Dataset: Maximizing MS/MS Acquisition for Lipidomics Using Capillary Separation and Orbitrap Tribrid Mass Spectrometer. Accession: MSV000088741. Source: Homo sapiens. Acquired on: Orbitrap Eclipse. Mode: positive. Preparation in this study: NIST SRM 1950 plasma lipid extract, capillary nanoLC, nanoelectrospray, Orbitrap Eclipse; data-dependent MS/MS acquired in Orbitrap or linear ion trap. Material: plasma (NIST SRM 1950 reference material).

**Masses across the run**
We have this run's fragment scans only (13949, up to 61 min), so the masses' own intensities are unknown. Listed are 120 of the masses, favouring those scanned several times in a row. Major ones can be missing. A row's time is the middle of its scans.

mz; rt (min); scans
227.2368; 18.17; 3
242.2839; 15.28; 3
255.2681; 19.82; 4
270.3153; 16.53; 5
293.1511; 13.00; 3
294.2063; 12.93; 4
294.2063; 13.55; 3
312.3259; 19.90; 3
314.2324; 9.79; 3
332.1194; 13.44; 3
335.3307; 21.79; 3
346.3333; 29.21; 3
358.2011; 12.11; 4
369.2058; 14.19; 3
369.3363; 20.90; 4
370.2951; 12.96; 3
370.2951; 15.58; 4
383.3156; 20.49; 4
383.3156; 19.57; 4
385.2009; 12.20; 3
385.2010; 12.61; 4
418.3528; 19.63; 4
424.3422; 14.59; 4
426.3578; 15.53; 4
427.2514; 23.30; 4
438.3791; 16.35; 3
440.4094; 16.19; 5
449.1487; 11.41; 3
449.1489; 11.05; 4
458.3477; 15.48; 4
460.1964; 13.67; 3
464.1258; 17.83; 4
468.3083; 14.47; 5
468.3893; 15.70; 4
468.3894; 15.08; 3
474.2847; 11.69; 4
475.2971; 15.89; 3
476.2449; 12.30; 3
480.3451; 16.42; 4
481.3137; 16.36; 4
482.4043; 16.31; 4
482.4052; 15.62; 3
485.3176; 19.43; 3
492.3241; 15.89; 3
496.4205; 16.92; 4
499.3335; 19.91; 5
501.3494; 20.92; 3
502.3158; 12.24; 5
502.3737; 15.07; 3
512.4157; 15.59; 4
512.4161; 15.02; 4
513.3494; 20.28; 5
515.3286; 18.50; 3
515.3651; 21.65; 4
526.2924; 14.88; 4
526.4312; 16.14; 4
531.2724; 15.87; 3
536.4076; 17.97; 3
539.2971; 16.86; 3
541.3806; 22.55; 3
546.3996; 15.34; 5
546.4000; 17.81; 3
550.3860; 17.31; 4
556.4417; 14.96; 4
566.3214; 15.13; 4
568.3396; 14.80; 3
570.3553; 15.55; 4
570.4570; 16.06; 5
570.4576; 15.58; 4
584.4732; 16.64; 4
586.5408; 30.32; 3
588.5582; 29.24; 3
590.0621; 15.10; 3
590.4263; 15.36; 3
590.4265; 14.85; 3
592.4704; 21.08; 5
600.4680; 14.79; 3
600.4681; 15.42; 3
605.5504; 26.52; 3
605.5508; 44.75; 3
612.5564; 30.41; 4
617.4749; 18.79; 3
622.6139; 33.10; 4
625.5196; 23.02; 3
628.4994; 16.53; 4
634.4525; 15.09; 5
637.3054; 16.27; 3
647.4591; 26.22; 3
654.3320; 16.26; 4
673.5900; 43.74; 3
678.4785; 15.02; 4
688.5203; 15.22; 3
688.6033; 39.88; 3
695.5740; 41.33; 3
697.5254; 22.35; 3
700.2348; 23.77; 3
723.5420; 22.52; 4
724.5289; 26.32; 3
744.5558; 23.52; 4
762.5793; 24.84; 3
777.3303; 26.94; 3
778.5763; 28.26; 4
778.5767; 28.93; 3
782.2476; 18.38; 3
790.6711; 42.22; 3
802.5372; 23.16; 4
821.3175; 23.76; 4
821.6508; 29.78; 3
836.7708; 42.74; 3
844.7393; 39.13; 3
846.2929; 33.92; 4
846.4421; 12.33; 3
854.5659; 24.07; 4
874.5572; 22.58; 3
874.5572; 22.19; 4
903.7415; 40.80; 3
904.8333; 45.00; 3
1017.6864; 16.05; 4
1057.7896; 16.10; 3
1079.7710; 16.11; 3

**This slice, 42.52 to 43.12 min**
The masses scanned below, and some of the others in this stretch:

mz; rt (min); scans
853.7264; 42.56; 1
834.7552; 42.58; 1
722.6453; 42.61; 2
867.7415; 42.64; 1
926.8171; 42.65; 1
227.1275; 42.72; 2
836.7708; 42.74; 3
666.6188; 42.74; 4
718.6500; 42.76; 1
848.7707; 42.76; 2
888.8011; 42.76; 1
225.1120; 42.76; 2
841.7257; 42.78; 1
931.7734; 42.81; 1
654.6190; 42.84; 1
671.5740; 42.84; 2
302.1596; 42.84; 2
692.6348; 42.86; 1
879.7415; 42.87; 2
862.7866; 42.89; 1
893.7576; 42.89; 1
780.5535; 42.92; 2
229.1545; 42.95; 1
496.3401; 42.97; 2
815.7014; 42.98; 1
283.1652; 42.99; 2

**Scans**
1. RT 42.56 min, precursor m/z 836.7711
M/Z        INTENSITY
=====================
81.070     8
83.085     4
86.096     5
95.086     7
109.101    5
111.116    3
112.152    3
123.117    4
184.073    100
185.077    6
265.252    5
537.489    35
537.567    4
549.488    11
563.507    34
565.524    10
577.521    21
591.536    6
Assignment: Level 3: TG 49:1 | C52H98O6 | [M+NH4]+.
Assigned peaks: m/z 549.488 C35H65O4+; m/z 265.252 C18H33O+; m/z 123.117 C9H15+; m/z 109.101 C8H13+; m/z 95.086 C7H11+; m/z 83.085 C6H11+; m/z 81.070 C6H9+

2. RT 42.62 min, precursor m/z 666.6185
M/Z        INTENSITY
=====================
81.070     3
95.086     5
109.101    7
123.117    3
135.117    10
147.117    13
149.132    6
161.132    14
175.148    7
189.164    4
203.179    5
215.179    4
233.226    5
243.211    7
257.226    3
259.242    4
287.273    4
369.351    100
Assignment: CE 18:2, C45H76O2, [M+NH4]+; cholesteryl ester by its class-specific fragments. The chain is known only by its carbons and double bonds.
Assigned peaks: m/z 369.351 C27H45+; m/z 259.242 C19H31+; m/z 243.211 C18H27+; m/z 233.226 C17H29+; m/z 215.179 C16H23+; m/z 203.179 C15H23+; m/z 189.164 C14H21+; m/z 175.148 C13H19+; m/z 161.132 C12H17+; m/z 149.132 C11H17+; m/z 147.117 C11H15+; m/z 135.117 C10H15+; m/z 109.101 C8H13+; m/z 95.086 C7H11+

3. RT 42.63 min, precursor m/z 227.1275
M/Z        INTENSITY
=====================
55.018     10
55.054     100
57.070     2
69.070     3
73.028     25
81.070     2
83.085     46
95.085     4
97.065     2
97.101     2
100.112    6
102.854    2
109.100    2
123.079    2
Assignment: Ion C12H19O4+, likely [M+H]+ of C12H18O4; structure open. Estimated probability 0.98.
Assigned peaks: m/z 95.085 C7H11+; m/z 83.085 C6H11+; m/z 73.028 C3H5O2+; m/z 55.054 C4H7+; m/z 55.018 C3H3O+
Possible structures for C12H18O4 [M+H]+ (probability): 1,6-Bis(acryloyloxy)hexane, C=CC(=O)OCCCCCCOC(=O)C=C (49%); (3-methyl-5-prop-2-enoyloxypentyl) prop-2-enoate, C=CC(=O)OCCC(C)CCOC(=O)C=C (7%); 2-prop-2-enoyloxyhexyl prop-2-enoate, C=CC(=O)OCC(CCCC)OC(=O)C=C (4%); 5-prop-2-enoyloxyhexyl prop-2-enoate, C=CC(=O)OCCCCC(C)OC(=O)C=C (4%); not listed (36%)

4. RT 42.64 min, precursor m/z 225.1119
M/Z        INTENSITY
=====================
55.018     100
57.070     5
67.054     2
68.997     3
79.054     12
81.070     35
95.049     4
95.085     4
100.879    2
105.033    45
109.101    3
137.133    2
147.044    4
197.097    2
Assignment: Composition C12H17O4+; not identified further. Estimated probability 0.99.
Assigned peaks: m/z 147.044 C9H7O2+; m/z 105.033 C7H5O+; m/z 81.070 C6H9+; m/z 79.054 C6H7+; m/z 57.070 C4H9+; m/z 55.018 C3H3O+

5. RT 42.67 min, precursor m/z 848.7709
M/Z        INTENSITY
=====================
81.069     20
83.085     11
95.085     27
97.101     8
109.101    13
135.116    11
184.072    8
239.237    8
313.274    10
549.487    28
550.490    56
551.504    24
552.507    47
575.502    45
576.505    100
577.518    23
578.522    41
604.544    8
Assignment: Lipid: TG 50:2 (C53H98O6, [M+NH4]+).
Assigned peaks: m/z 577.518 C37H69O4+; m/z 575.502 C37H67O4+; m/z 551.504 C35H67O4+; m/z 549.487 C35H65O4+; m/z 313.274 C19H37O3+; m/z 239.237 C16H31O+; m/z 135.116 C10H15+; m/z 109.101 C8H13+; m/z 97.101 C7H13+; m/z 95.085 C7H11+; m/z 83.085 C6H11+; m/z 81.069 C6H9+

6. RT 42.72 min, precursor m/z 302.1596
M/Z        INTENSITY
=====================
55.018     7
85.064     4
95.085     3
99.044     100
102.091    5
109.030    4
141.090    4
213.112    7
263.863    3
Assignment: Ion C14H24NO6+, likely [M+NH4]+ of C14H20O6; structure open. Estimated probability 0.96.
Assigned peaks: m/z 213.112 C11H17O4+ (loss of C3H7NO2); m/z 141.090 C8H13O2+; m/z 99.044 C5H7O2+; m/z 55.018 C3H3O+

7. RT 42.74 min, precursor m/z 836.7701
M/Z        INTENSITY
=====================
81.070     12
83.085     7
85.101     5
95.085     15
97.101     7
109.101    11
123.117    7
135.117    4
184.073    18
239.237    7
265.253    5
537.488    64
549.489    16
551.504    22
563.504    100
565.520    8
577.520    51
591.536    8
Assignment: Level 3: TG 49:1 | C52H98O6 | [M+NH4]+. Only the total of carbons and double bonds is known.
Assigned peaks: m/z 265.253 C18H33O+; m/z 239.237 C16H31O+; m/z 135.117 C10H15+; m/z 123.117 C9H15+; m/z 109.101 C8H13+; m/z 97.101 C7H13+; m/z 95.085 C7H11+; m/z 85.101 C6H13+; m/z 83.085 C6H11+; m/z 81.070 C6H9+

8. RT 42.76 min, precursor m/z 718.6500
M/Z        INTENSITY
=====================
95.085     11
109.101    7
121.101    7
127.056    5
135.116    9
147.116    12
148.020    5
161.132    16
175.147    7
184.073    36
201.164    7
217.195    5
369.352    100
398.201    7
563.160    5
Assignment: Lipid: CE 22:4 (C49H80O2, [M+NH4]+).
Assigned peaks: m/z 217.195 C16H25+; m/z 201.164 C15H21+; m/z 175.147 C13H19+; m/z 161.132 C12H17+; m/z 147.116 C11H15+; m/z 135.116 C10H15+; m/z 121.101 C9H13+; m/z 109.101 C8H13+; m/z 95.085 C7H11+

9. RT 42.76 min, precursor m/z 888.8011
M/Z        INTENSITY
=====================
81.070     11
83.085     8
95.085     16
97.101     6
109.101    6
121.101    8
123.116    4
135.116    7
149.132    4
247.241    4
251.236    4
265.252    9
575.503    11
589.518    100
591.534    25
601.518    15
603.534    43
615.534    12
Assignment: Lipid: TG 53:3 (C56H102O6, [M+NH4]+).
Assigned peaks: m/z 615.534 C40H71O4+; m/z 603.534 C39H71O4+; m/z 601.518 C39H69O4+; m/z 591.534 C38H71O4+; m/z 589.518 C38H69O4+; m/z 575.503 C37H67O4+; m/z 265.252 C18H33O+; m/z 135.116 C10H15+; m/z 123.116 C9H15+; m/z 121.101 C9H13+; m/z 109.101 C8H13+; m/z 97.101 C7H13+; m/z 95.085 C7H11+; m/z 83.085 C6H11+; m/z 81.070 C6H9+

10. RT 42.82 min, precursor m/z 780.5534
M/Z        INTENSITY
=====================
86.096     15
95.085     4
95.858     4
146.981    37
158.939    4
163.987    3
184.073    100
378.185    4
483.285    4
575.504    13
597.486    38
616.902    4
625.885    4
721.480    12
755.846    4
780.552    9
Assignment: Composition C42H80NNaO8P+; not identified further. Estimated probability 0.99. Class: Glycerophospholipids.
Assigned peaks: m/z 780.552 C42H80NNaO8P+ precursor; m/z 597.486 C39H65O4+; m/z 146.981 C2H5NaO4P+; m/z 86.096 C5H12N+

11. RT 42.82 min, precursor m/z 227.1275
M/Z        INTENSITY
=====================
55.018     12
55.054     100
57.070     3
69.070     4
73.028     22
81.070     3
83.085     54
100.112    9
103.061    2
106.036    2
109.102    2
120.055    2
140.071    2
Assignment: Ion C12H19O4+, likely [M+H]+ of C12H18O4; structure open. Estimated probability 0.98.
Assigned peaks: m/z 83.085 C6H11+; m/z 73.028 C3H5O2+; m/z 69.070 C5H9+; m/z 55.054 C4H7+; m/z 55.018 C3H3O+
Possible structures for C12H18O4 [M+H]+ (probability): 1,6-Bis(acryloyloxy)hexane, C=CC(=O)OCCCCCCOC(=O)C=C (49%); (3-methyl-5-prop-2-enoyloxypentyl) prop-2-enoate, C=CC(=O)OCCC(C)CCOC(=O)C=C (7%); 2-prop-2-enoyloxyhexyl prop-2-enoate, C=CC(=O)OCC(CCCC)OC(=O)C=C (4%); 5-prop-2-enoyloxyhexyl prop-2-enoate, C=CC(=O)OCCCCC(C)OC(=O)C=C (4%); not listed (36%)

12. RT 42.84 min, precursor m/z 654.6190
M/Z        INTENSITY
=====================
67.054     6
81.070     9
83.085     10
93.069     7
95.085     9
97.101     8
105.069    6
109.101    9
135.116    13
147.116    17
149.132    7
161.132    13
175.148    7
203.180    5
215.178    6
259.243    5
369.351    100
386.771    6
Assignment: CE 17:1, C44H76O2, [M+NH4]+; cholesteryl ester by its class-specific fragments.
Assigned peaks: m/z 369.351 C27H45+; m/z 215.178 C16H23+; m/z 203.180 C15H23+; m/z 175.148 C13H19+; m/z 161.132 C12H17+; m/z 149.132 C11H17+; m/z 147.116 C11H15+; m/z 135.116 C10H15+; m/z 109.101 C8H13+; m/z 105.069 C8H9+; m/z 97.101 C7H13+; m/z 95.085 C7H11+; m/z 93.069 C7H9+; m/z 83.085 C6H11+; m/z 81.070 C6H9+; m/z 67.054 C5H7+

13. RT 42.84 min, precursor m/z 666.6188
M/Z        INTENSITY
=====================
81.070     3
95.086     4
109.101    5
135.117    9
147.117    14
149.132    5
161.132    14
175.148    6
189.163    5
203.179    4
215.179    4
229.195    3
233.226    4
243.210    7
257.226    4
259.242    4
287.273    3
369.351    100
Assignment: CE 18:2, C45H76O2, [M+NH4]+; cholesteryl ester by its class-specific fragments. Double-bond position and branching are not determined.
Assigned peaks: m/z 369.351 C27H45+; m/z 259.242 C19H31+; m/z 243.210 C18H27+; m/z 233.226 C17H29+; m/z 215.179 C16H23+; m/z 203.179 C15H23+; m/z 189.163 C14H21+; m/z 175.148 C13H19+; m/z 161.132 C12H17+; m/z 149.132 C11H17+; m/z 147.117 C11H15+; m/z 135.117 C10H15+; m/z 109.101 C8H13+; m/z 95.086 C7H11+

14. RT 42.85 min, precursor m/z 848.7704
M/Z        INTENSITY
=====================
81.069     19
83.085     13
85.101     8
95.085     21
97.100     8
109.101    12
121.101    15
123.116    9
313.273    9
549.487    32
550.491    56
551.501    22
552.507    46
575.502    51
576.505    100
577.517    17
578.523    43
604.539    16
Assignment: Level 3: TG 50:2 | C53H98O6 | [M+NH4]+.
Assigned peaks: m/z 604.539 C39H72O4+•; m/z 577.517 C37H69O4+; m/z 575.502 C37H67O4+; m/z 551.501 C35H67O4+; m/z 549.487 C35H65O4+; m/z 313.273 C19H37O3+; m/z 123.116 C9H15+; m/z 121.101 C9H13+; m/z 109.101 C8H13+; m/z 97.100 C7H13+; m/z 95.085 C7H11+; m/z 85.101 C6H13+; m/z 83.085 C6H11+; m/z 81.069 C6H9+

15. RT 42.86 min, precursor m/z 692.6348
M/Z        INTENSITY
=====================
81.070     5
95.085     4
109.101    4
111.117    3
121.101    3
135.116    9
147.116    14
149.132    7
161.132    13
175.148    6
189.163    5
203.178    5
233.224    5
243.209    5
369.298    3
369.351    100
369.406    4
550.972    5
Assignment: Level 3: CE 20:3 | C47H78O2 | [M+NH4]+.
Assigned peaks: m/z 369.351 C27H45+; m/z 203.178 C15H23+; m/z 189.163 C14H21+; m/z 175.148 C13H19+; m/z 161.132 C12H17+; m/z 149.132 C11H17+; m/z 147.116 C11H15+; m/z 135.116 C10H15+; m/z 109.101 C8H13+; m/z 95.085 C7H11+; m/z 81.070 C6H9+

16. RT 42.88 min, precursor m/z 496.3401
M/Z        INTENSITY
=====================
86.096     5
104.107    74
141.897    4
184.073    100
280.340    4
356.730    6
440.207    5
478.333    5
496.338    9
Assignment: Level 3: LPC 16:0 | C24H50NO7P | [M+H]+. The spectrum gives chain length, not branching or attachment site.
Assigned peaks: m/z 496.338 C24H51NO7P+ precursor; m/z 184.073 C5H15NO4P+; m/z 104.107 C5H14NO+; m/z 86.096 C5H12N+

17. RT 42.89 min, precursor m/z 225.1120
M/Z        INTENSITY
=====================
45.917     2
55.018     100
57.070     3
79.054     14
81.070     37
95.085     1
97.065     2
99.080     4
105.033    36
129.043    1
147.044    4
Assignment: Composition C12H17O4+; not identified further. Estimated probability 0.99.
Assigned peaks: m/z 147.044 C9H7O2+; m/z 105.033 C7H5O+; m/z 81.070 C6H9+; m/z 79.054 C6H7+; m/z 55.018 C3H3O+

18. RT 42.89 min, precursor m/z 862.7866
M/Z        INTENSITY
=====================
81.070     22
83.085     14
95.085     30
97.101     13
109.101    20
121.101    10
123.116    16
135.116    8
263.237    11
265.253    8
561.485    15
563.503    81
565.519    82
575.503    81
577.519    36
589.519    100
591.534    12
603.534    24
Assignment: triacylglycerol; TG 51:2; C54H100O6; [M+NH4]+.
Assigned peaks: m/z 603.534 C39H71O4+; m/z 591.534 C38H71O4+; m/z 589.519 C38H69O4+; m/z 577.519 C37H69O4+; m/z 575.503 C37H67O4+; m/z 565.519 C36H69O4+; m/z 563.503 C36H67O4+; m/z 561.485 C36H65O4+; m/z 263.237 C18H31O+; m/z 135.116 C10H15+; m/z 123.116 C9H15+; m/z 121.101 C9H13+; m/z 109.101 C8H13+; m/z 97.101 C7H13+; m/z 95.085 C7H11+; m/z 83.085 C6H11+; m/z 81.070 C6H9+

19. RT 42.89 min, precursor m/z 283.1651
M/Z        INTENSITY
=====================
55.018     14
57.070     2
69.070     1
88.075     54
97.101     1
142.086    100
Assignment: Best ion formula, uncertain: C14H23N2O4+. Estimated probability 0.74.
Assigned peaks: m/z 142.086 C7H12NO2+; m/z 88.075 C4H10NO+; m/z 55.018 C3H3O+

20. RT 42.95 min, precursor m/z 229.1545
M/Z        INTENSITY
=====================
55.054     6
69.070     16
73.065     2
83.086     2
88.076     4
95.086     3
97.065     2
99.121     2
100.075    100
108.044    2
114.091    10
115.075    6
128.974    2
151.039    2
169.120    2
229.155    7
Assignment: Best ion formula, uncertain: C11H21N2O3+. Estimated probability 0.81.
Assigned peaks: m/z 229.155 C11H21N2O3+ precursor; m/z 115.075 C6H11O2+; m/z 114.091 C6H12NO+; m/z 100.075 C5H10NO+; m/z 88.076 C4H10NO+; m/z 69.070 C5H9+; m/z 55.054 C4H7+

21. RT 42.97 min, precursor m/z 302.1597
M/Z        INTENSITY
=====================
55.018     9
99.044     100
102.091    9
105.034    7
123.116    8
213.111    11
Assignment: Composition C14H24NO6+; not identified further. Estimated probability 0.99.
Assigned peaks: m/z 213.111 C11H17O4+ (loss of C3H7NO2); m/z 123.116 C9H15+; m/z 99.044 C5H7O2+; m/z 55.018 C3H3O+

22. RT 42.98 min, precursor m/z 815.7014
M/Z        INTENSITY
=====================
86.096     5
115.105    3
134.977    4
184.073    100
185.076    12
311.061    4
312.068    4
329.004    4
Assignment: Level 3: SM 42:1;O2 | C47H95N2O6P | [M+H]+.
Assigned peaks: m/z 184.073 C5H15NO4P+; m/z 86.096 C5H12N+

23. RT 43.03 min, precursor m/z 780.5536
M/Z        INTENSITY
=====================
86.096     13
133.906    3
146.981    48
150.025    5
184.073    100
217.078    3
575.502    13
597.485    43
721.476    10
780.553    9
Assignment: Composition C42H80NNaO8P+; not identified further. Estimated probability 0.99. Class: Glycerophospholipids.
Assigned peaks: m/z 780.553 C42H80NNaO8P+ precursor; m/z 721.476 C39H71NaO8P+ (loss of C3H9N); m/z 575.502 C37H67O4+; m/z 146.981 C2H5NaO4P+; m/z 86.096 C5H12N+

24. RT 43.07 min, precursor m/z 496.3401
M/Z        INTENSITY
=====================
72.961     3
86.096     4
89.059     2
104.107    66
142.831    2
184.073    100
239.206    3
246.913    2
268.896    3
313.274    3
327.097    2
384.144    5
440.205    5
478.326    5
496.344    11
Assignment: Fragments are those of a lysophosphatidylcholine. Mass fits LPC 16:0, C24H50NO7P, as [M+H]+.
Assigned peaks: m/z 496.344 C24H51NO7P+ precursor; m/z 184.073 C5H15NO4P+; m/z 104.107 C5H14NO+; m/z 86.096 C5H12N+

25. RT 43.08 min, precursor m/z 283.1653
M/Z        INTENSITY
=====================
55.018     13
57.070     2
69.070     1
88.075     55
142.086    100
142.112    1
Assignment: Best ion formula, uncertain: C14H23N2O4+. Estimated probability 0.74.
Assigned peaks: m/z 142.086 C7H12NO2+; m/z 88.075 C4H10NO+; m/z 55.018 C3H3O+

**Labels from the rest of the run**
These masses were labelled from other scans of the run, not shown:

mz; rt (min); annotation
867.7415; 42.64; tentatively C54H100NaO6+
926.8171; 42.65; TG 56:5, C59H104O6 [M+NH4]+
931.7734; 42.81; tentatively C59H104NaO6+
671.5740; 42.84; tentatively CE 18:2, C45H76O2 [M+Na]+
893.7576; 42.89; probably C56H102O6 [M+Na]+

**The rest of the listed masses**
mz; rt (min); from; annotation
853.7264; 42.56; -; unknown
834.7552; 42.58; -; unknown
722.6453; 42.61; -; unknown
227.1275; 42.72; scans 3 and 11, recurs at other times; probably C12H18O4 [M+H]+ (perhaps background, or a peak's tail)
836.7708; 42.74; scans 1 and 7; TG 49:1, C52H98O6 [M+NH4]+
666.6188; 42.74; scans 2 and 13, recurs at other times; CE 18:2, C45H76O2 [M+NH4]+ (perhaps background, or a peak's tail)
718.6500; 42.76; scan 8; CE 22:4, C49H80O2 [M+NH4]+
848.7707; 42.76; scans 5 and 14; TG 50:2, C53H98O6 [M+NH4]+
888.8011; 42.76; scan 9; TG 53:3, C56H102O6 [M+NH4]+
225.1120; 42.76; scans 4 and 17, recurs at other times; C12H17O4+ (perhaps background, or a peak's tail)
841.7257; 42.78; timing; probably [M+Na]+ of the molecule that gives 836.7708 (TG 49:1)
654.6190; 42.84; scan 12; CE 17:1, C44H76O2 [M+NH4]+
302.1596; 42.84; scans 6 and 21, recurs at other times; probably C14H20O6 [M+NH4]+ (perhaps background, or a peak's tail)
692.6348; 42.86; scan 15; CE 20:3, C47H78O2 [M+NH4]+
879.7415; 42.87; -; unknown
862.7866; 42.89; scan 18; TG 51:2, C54H100O6 [M+NH4]+
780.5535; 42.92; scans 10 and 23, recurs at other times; C42H80NNaO8P+ (perhaps background, or a peak's tail)
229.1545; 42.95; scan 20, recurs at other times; tentatively C11H21N2O3+ (perhaps background, or a peak's tail)
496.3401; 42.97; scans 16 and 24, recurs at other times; LPC 16:0, C24H50NO7P [M+H]+ (perhaps background, or a peak's tail)
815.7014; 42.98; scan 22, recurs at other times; SM 42:1;O2, C47H95N2O6P [M+H]+ (perhaps background, or a peak's tail)
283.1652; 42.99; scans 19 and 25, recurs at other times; tentatively C14H23N2O4+ (perhaps background, or a peak's tail)

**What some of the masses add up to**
- At 42.74 min, 2 masses probably come from one molecule, TG 49:1 (C52H98O6): 836.7708 [M+NH4]+ and 841.7257 [M+Na]+.